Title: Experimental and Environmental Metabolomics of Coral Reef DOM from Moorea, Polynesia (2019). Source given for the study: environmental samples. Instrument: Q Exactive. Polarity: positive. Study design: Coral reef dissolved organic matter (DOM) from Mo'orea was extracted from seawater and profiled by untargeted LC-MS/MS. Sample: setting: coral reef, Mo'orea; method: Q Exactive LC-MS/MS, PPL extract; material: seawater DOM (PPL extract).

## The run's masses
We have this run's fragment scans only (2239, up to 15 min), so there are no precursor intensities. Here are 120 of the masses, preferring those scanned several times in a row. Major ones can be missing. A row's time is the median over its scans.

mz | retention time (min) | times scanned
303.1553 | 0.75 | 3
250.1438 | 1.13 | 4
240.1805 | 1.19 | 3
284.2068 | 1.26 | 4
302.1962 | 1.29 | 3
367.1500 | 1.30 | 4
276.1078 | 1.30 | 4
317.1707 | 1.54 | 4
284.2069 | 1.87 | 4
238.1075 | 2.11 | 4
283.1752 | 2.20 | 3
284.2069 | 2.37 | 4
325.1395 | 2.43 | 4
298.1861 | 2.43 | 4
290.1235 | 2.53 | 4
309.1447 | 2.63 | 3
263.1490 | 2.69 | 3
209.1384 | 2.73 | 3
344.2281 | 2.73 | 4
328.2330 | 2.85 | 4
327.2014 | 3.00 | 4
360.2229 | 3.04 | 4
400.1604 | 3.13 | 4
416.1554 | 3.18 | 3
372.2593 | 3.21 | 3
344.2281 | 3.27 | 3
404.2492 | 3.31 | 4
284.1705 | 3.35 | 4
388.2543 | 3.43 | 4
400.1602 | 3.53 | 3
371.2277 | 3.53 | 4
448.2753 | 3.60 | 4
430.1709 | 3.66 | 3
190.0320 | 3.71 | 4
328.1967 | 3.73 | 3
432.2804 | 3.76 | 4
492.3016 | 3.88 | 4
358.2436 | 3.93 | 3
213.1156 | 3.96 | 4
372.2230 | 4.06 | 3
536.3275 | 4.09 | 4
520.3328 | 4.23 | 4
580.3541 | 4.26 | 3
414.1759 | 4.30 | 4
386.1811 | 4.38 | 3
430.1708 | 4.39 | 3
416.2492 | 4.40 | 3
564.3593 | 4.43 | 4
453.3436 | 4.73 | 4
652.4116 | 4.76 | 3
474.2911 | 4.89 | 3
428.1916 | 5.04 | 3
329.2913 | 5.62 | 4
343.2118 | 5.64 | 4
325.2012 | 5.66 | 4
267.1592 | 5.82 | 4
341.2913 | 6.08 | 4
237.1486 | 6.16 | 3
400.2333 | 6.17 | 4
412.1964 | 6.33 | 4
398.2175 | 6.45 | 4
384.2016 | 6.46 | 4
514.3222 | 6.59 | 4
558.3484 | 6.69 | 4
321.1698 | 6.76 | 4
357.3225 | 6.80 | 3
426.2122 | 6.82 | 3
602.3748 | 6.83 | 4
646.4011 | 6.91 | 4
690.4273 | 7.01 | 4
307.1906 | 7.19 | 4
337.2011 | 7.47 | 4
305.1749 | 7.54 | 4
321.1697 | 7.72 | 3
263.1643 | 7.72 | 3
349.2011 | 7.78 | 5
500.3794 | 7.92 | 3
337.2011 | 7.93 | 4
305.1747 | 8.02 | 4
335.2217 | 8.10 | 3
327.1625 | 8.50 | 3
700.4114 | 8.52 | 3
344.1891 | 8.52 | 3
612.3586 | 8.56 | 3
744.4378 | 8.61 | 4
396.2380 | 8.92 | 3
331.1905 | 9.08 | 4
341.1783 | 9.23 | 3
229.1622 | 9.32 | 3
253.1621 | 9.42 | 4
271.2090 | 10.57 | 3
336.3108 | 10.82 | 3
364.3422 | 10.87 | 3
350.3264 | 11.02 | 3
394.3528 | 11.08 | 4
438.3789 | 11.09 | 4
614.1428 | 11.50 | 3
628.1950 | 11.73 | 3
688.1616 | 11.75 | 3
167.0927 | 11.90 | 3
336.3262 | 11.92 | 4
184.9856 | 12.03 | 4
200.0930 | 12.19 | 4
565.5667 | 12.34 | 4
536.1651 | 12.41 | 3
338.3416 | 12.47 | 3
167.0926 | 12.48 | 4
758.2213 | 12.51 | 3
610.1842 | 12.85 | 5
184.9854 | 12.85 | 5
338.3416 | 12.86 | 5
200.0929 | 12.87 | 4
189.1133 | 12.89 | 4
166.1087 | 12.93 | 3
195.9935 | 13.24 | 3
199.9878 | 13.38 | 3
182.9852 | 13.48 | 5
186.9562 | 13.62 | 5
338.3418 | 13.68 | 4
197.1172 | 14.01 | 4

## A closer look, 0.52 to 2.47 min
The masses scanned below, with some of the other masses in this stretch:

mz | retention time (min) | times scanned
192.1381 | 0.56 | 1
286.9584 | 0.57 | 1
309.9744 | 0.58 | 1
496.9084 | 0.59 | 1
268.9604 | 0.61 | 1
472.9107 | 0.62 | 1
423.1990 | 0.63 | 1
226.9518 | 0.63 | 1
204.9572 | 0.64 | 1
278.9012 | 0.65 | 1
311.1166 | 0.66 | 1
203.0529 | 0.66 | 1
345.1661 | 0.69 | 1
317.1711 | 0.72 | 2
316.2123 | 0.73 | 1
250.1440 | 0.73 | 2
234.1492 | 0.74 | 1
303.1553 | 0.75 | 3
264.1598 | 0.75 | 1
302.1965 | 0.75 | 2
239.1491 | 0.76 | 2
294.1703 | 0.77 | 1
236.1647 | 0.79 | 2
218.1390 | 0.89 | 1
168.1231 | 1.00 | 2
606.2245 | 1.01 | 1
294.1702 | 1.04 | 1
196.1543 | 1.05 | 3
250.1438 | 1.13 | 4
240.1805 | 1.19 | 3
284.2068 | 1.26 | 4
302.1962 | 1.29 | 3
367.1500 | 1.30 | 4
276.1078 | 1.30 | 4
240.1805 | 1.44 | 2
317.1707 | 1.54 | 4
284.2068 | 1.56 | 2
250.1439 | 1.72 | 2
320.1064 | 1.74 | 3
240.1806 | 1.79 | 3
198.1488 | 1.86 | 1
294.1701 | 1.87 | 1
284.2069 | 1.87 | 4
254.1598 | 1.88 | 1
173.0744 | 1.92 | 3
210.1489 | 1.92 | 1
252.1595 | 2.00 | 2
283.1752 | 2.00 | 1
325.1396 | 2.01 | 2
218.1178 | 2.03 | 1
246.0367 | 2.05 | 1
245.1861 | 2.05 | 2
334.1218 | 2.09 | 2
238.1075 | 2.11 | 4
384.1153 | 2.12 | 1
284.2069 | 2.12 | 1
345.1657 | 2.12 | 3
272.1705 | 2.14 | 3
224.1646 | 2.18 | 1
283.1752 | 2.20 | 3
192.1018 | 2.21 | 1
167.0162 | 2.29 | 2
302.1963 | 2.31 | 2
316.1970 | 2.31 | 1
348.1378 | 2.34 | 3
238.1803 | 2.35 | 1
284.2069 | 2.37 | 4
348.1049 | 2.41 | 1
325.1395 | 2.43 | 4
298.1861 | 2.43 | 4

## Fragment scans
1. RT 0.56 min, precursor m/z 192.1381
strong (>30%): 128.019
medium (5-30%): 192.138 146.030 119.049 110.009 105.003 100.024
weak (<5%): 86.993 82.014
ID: Ion formula C12H18NO+; adduct and structure open. Some main peaks are unassigned, so the spectrum may be mixed.

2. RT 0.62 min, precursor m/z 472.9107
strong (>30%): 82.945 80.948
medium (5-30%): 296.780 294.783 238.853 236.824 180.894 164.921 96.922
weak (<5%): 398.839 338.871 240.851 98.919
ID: Reads as inorganic or metal-containing ion.

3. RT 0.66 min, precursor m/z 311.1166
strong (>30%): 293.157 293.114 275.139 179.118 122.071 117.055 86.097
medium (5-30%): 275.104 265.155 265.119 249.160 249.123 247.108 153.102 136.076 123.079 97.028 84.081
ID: Mass differences fit HCl to 275.139. Small ions: 153.102 C8H13N2O+, 136.076 C8H10NO+, 122.071 C6H8N3+, 117.055 C5H9O3+, 97.028 C5H5O2+, 86.097 C5H12N+, 84.081 C5H10N+.

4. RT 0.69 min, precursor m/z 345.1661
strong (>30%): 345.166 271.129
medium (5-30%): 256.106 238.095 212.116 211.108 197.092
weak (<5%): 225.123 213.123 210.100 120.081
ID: Ion C15H25N2O7+, likely [M+H]+ of C15H24N2O7; structure open. Class: Carboxylic acids and derivatives.
Peaks:
  345.166 precursor
  271.129 C12H19N2O5+ (C3H6O2 lost)
  256.106 C11H16N2O5+•
  225.123 C11H17N2O3+ (C4H8O4 lost)
  212.116 C10H16N2O3+•
  211.108 C10H15N2O3+ (C5H10O4 lost)
  197.092 C9H13N2O3+ (C6H12O4 lost)

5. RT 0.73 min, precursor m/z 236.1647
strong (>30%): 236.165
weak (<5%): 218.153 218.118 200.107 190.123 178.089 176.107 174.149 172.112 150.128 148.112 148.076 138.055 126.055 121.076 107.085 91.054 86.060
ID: Ion formula C14H22NO2+; adduct and structure open.
Peaks:
  236.165 precursor
  190.123 C12H16NO+ (C2H6O lost)
  176.107 C11H14NO+ (C3H8O lost)
  172.112 C12H14N+
  150.128 C10H16N+ (C4H6O2 lost)
  148.112 C10H14N+ (C4H8O2 lost)
  148.076 C9H10NO+ (C5H12O lost)
  138.055 C7H8NO2+ (C7H14 lost)
  126.055 C6H8NO2+ (C8H14 lost)
  107.085 C8H11+ (C6H11NO2 lost)
  91.054 C7H7+ (C7H15NO2 lost)
  86.060 C4H8NO+ (C10H14O lost)

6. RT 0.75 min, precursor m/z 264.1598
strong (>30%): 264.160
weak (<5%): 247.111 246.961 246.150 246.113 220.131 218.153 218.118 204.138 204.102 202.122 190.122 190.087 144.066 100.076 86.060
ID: Ion formula C15H22NO3+; adduct and structure open.
Peaks:
  264.160 precursor
  246.150 C15H20NO2+ (H2O lost)
  218.153 C14H20NO+ (CH2O2 lost)
  218.118 C13H16NO2+ (C2H6O lost)
  204.138 C13H18NO+ (C2H4O2 lost)
  204.102 C12H14NO2+ (C3H8O lost)
  202.122 C13H16NO+ (C2H6O2 lost)
  190.122 C12H16NO+ (C3H6O2 lost)
  190.087 C11H12NO2+ (C4H10O lost)
  144.066 C6H10NO3+ (C9H12 lost)
  100.076 C5H10NO+ (C10H12O2 lost)
  86.060 C4H8NO+ (C11H14O2 lost)

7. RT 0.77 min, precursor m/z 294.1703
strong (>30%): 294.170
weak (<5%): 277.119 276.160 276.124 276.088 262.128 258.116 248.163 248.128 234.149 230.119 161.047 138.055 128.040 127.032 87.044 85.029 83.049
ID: Tentative composition C16H24NO4+.
Peaks:
  294.170 precursor
  276.160 C16H22NO3+ (H2O lost)
  248.128 C14H18NO3+ (C2H6O lost)
  234.149 C14H20NO2+ (C2H4O2 lost)
  230.119 C14H16NO2+
  161.047 C9H7NO2+•
  138.055 C7H8NO2+ (C9H16O2 lost)
  87.044 C4H7O2+
  85.029 C4H5O2+
  83.049 C5H7O+

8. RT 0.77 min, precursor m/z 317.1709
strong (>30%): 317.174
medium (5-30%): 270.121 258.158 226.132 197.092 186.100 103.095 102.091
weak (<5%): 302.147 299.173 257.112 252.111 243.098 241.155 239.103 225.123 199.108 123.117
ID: Small ions: 123.117 C9H15+, 102.091 C5H12NO+. Formula candidates: C14H25N2O6+ 0.48.

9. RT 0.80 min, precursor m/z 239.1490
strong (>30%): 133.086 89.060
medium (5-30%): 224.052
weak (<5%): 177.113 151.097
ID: Likely pentaethylene glycol, OCCOCCOCCOCCOCCO (C10H22O6, [M+H]+). Class: Organooxygen compounds.
Possible structures for C10H22O6 [M+H]+ (probability):
  pentaethylene glycol, OCCOCCOCCOCCOCCO: 0.84
  other: 0.16
Peaks:
  133.086 C6H13O3+ (piece *CCOCCOCCO)
  89.060 C4H9O2+ (piece *CCOCCO)

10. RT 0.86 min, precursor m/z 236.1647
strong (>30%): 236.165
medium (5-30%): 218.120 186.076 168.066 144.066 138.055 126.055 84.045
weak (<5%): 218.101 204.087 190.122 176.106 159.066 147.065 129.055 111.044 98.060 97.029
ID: Ion C14H22NO2+, likely [M+H]+ of C14H21NO2; structure open.
Peaks:
  236.165 precursor
  176.106 C11H14NO+ (C3H8O lost)
  138.055 C7H8NO2+ (C7H14 lost)
  126.055 C6H8NO2+ (C8H14 lost)
  111.044 C6H7O2+ (C8H15N lost)
  98.060 C5H8NO+ (C9H14O lost)
  97.029 C5H5O2+ (C9H17N lost)
  84.045 C4H6NO+ (C10H16O lost)

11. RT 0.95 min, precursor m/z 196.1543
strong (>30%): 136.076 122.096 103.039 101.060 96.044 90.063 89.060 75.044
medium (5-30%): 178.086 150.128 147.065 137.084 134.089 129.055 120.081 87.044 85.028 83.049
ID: Tentative composition C8H22NO4+. This scan alone may not settle the call.

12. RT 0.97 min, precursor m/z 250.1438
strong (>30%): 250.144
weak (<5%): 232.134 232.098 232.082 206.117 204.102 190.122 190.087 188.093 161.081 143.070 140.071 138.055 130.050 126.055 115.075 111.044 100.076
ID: Ion formula C14H20NO3+; adduct and structure open.
Peaks:
  250.144 precursor
  232.134 C14H18NO2+ (H2O lost)
  206.117 C12H16NO2+ (C2H4O lost)
  204.102 C12H14NO2+ (C2H6O lost)
  190.122 C12H16NO+ (C2H4O2 lost)
  190.087 C11H12NO2+ (C3H8O lost)
  143.070 C7H11O3+ (C7H9N lost)
  140.071 C7H10NO2+ (C7H10O lost)
  138.055 C7H8NO2+ (C7H12O lost)
  130.050 C5H8NO3+ (C9H12 lost)
  126.055 C6H8NO2+ (C8H12O lost)
  115.075 C6H11O2+ (C8H9NO lost)
  111.044 C6H7O2+ (C8H13NO lost)
  100.076 C5H10NO+ (C9H10O2 lost)

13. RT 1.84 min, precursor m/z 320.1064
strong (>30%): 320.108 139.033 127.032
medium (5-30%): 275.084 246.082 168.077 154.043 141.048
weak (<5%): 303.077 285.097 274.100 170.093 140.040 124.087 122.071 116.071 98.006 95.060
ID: Ion C15H18N3O3S+, likely [M+H]+ of C15H17N3O3S; structure open.
Peaks:
  320.108 precursor
  275.084 C14H15N2O2S+ (CH3NO lost)
  274.100 C14H16N3OS+ (CH2O2 lost)
  170.093 C7H12N3O2+ (C8H6OS lost)
  168.077 C7H10N3O2+ (C8H8OS lost)
  154.043 C6H8N3S+ (C9H10O3 lost)
  141.048 C6H9N2S+ (C9H9NO3 lost)
  139.033 C6H7N2S+ (C9H11NO3 lost)
  127.032 C5H7N2S+ (C10H11NO3 lost)
  124.087 C6H10N3+ (C9H8O3S lost)
  116.071 C5H10NO2+
  98.006 C4H4NS+
  95.060 C5H7N2+

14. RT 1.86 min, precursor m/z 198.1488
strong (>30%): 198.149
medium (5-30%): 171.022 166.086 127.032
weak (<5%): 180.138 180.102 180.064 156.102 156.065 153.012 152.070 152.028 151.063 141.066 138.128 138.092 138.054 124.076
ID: Tentative composition C11H20NO2+.

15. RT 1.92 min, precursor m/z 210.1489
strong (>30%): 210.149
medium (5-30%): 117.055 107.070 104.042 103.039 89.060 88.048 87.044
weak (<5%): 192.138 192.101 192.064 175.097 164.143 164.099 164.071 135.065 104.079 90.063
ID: Ion C12H20NO2+, likely [M+H]+ of C12H19NO2; structure open.

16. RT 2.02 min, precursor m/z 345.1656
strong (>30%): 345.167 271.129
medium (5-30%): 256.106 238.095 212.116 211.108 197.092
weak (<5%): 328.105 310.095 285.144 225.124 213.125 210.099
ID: Ion C15H25N2O7+, likely [M+H]+ of C15H24N2O7; structure open. Class: Carboxylic acids and derivatives.
Peaks:
  345.167 precursor
  285.144 C13H21N2O5+ (C2H4O2 lost)
  271.129 C12H19N2O5+ (C3H6O2 lost)
  256.106 C11H16N2O5+•
  225.124 C11H17N2O3+ (C4H8O4 lost)
  212.116 C10H16N2O3+•
  211.108 C10H15N2O3+ (C5H10O4 lost)
  197.092 C9H13N2O3+ (C6H12O4 lost)

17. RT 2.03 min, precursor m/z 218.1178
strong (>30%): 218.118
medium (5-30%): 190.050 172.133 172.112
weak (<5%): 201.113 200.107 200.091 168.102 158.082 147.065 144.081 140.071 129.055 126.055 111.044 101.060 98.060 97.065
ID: Ion C13H16NO2+, likely [M+H]+ of C13H15NO2; structure open.
Peaks:
  218.118 precursor
  200.107 C13H14NO+ (H2O lost)
  172.112 C12H14N+ (CH2O2 lost)
  168.102 C9H14NO2+ (C4H2 lost)
  144.081 C10H10N+ (C3H6O2 lost)
  140.071 C7H10NO2+ (C6H6 lost)
  126.055 C6H8NO2+ (C7H8 lost)
  111.044 C6H7O2+ (C7H9N lost)
  101.060 C5H9O2+ (C8H7N lost)
  98.060 C5H8NO+ (C8H8O lost)
  97.065 C6H9O+ (C7H7NO lost)

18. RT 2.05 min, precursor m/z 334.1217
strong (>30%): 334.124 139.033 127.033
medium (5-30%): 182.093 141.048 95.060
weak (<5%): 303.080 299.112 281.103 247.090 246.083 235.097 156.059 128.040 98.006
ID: Formula only (level 4): C16H19N3O3S, [M+H]+.
Peaks:
  334.124 precursor
  182.093 C8H12N3O2+ (C8H8OS lost)
  156.059 C6H10N3S+ (C10H10O3 lost)
  141.048 C6H9N2S+ (C10H11NO3 lost)
  139.033 C6H7N2S+ (C10H13NO3 lost)
  127.033 C5H7N2S+
  95.060 C5H7N2+

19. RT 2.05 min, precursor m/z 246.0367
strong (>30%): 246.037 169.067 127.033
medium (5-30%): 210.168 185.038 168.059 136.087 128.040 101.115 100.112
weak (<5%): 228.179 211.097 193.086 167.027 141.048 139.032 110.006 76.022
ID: Formula candidates: C8H12N3O2S2+ 0.34.

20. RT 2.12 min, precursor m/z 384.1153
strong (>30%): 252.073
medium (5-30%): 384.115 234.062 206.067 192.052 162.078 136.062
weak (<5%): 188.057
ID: [M+H]+ of S-N6-succinyladenosine (C14H17N5O8); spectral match. O=C(O)CC(Nc1ncnc2c1ncn2C1OC(CO)C(O)C1O)C(=O)O. Class: Purine nucleosides.
Peaks:
  384.115 precursor
  252.073 C9H10N5O4+ (piece *n1cnc2c(NC(CC(=O)O)C(=O)O)ncnc21)
  234.062 C9H8N5O3+ (C5H10O5 lost)
  206.067 C8H8N5O2+ (C6H10O6 lost)
  192.052 C7H6N5O2+ (C7H12O6 lost)
  188.057 C8H6N5O+ (C6H12O7 lost)
  162.078 C7H8N5+
  136.062 C5H6N5+ protonated adenine

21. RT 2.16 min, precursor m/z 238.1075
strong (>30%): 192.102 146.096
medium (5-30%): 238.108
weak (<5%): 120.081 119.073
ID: Ion C12H16NO4+, likely [M+H]+ of C12H15NO4; structure open. Class: Carboxylic acids and derivatives.
Peaks:
  238.108 precursor
  192.102 C11H14NO2+ (CH2O2 lost)
  146.096 C10H12N+ (C2H4O4 lost)
  120.081 C8H10N+ (C4H6O4 lost)

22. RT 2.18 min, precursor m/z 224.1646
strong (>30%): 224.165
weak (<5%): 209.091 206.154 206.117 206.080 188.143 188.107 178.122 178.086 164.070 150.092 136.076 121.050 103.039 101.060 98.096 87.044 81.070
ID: Tentative composition C13H22NO2+.

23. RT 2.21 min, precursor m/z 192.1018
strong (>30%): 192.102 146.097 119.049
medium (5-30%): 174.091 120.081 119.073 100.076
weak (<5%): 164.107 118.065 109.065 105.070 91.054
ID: Ion formula C11H14NO2+; adduct and structure open. May be an in-source fragment.
Peaks:
  192.102 precursor
  174.091 C11H12NO+ (H2O lost)
  146.097 C10H12N+ (CH2O2 lost)
  120.081 C8H10N+ (C3H4O2 lost)
  119.049 C8H7O+ (C3H7NO lost)
  118.065 C8H8N+ (C3H6O2 lost)
  105.070 C8H9+ (C3H5NO2 lost)
  100.076 C5H10NO+ (C6H4O lost)

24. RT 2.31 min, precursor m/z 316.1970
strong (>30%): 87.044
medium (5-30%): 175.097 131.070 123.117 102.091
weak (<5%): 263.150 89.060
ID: Tentative composition C12H30NO8+. This ion alone may not settle the call.
Peaks:
  263.150 C12H23O6+ (2 H2O + NH3 lost)
  131.070 C6H11O3+
  123.117 C9H15+
  102.091 C5H12NO+
  87.044 C4H7O2+

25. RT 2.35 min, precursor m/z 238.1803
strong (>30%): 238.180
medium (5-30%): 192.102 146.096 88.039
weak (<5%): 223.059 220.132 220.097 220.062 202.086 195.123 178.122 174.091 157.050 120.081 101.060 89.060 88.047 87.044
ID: Tentative composition C14H24NO2+. The call may need more than this one scan.

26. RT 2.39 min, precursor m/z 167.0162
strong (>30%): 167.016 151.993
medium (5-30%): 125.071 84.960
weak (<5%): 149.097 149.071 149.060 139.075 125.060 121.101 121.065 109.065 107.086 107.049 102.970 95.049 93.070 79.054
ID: Small ions: 107.049 C7H7O+, 79.054 C6H7+.

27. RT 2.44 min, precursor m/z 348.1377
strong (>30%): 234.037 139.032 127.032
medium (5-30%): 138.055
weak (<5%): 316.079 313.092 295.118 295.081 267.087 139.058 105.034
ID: Formula candidates: C17H22N3O3S+ 0.83. If right, neutral C17H21N3O3S, [M+H]+. If C17H22N3O3S+: fragment formulas: 234.037 C15H8NS+, 139.032 C6H7N2S+, 138.055 C7H8NO2+, 127.032 C5H7N2S+.

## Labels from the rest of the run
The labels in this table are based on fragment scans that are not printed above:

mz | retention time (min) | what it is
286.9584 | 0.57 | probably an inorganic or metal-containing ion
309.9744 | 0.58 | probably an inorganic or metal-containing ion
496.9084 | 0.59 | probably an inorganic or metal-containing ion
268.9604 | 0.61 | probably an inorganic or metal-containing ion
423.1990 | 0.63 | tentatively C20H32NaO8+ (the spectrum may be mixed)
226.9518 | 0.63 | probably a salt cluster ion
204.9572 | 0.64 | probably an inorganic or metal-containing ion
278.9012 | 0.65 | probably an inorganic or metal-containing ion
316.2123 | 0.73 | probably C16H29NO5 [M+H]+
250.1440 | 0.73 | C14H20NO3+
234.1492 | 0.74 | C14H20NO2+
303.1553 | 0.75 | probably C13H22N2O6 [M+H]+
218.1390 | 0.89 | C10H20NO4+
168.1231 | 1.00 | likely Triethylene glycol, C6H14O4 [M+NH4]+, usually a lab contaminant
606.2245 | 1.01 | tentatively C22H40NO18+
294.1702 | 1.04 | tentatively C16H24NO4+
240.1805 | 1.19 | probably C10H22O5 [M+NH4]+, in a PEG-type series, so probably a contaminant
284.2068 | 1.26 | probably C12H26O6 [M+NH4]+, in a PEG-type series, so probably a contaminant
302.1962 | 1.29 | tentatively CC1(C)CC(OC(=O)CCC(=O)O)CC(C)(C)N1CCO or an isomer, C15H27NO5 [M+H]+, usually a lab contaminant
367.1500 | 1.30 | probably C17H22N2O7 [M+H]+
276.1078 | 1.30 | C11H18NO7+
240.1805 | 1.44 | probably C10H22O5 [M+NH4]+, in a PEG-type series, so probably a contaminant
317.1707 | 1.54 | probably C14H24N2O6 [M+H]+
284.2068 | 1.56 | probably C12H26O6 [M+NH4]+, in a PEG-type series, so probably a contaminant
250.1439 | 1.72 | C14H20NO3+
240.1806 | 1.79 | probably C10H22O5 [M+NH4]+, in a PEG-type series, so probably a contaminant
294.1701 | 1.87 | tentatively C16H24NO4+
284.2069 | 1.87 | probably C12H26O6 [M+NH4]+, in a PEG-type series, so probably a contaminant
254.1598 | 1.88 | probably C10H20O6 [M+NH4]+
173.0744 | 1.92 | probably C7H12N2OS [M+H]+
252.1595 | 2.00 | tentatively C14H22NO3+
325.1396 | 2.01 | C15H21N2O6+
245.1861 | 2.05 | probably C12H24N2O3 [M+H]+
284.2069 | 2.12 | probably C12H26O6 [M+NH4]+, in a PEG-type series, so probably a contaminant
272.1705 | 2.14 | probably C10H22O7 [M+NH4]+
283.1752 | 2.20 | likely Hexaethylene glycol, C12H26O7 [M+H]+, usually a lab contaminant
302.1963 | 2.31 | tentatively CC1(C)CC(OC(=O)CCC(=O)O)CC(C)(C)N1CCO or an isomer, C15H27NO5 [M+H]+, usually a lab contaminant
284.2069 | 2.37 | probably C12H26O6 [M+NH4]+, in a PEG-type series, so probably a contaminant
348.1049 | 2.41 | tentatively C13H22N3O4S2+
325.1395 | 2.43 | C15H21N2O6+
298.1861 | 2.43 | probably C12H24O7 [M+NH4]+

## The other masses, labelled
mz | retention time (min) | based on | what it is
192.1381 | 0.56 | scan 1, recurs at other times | probably C12H18NO+ (the spectrum may be mixed) (perhaps background, or a peak's tail)
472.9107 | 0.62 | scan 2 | probably an inorganic or metal-containing ion
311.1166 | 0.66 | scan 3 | unlabelled
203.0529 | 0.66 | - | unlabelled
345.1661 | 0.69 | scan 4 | probably C15H24N2O7 [M+H]+
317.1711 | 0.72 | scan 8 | unlabelled
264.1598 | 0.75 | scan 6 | C15H22NO3+
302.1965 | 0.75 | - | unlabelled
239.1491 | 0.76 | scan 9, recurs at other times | likely pentaethylene glycol, C10H22O6 [M+H]+, usually a lab contaminant (perhaps background, or a peak's tail)
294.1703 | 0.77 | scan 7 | tentatively C16H24NO4+
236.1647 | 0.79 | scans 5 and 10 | probably C14H21NO2 [M+H]+
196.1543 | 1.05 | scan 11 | tentatively C8H22NO4+, in a PEG-type series, so probably a contaminant
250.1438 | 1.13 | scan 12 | C14H20NO3+
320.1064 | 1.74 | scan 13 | probably C15H17N3O3S [M+H]+
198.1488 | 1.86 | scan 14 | tentatively C11H20NO2+
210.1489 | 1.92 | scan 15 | probably C12H19NO2 [M+H]+
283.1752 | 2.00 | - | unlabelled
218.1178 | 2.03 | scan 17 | probably C13H15NO2 [M+H]+
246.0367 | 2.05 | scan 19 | unlabelled
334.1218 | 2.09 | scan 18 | probably C16H19N3O3S [M+H]+
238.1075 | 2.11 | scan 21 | probably C12H15NO4 [M+H]+
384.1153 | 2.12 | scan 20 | putatively S-N6-succinyladenosine, C14H17N5O8 [M+H]+
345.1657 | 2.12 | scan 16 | probably C15H24N2O7 [M+H]+
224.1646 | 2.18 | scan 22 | tentatively C13H22NO2+
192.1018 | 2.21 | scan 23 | C11H14NO2+
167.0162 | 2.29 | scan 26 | unlabelled
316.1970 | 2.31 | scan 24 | tentatively C12H30NO8+
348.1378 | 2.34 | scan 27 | unlabelled
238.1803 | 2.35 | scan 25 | tentatively C14H24NO2+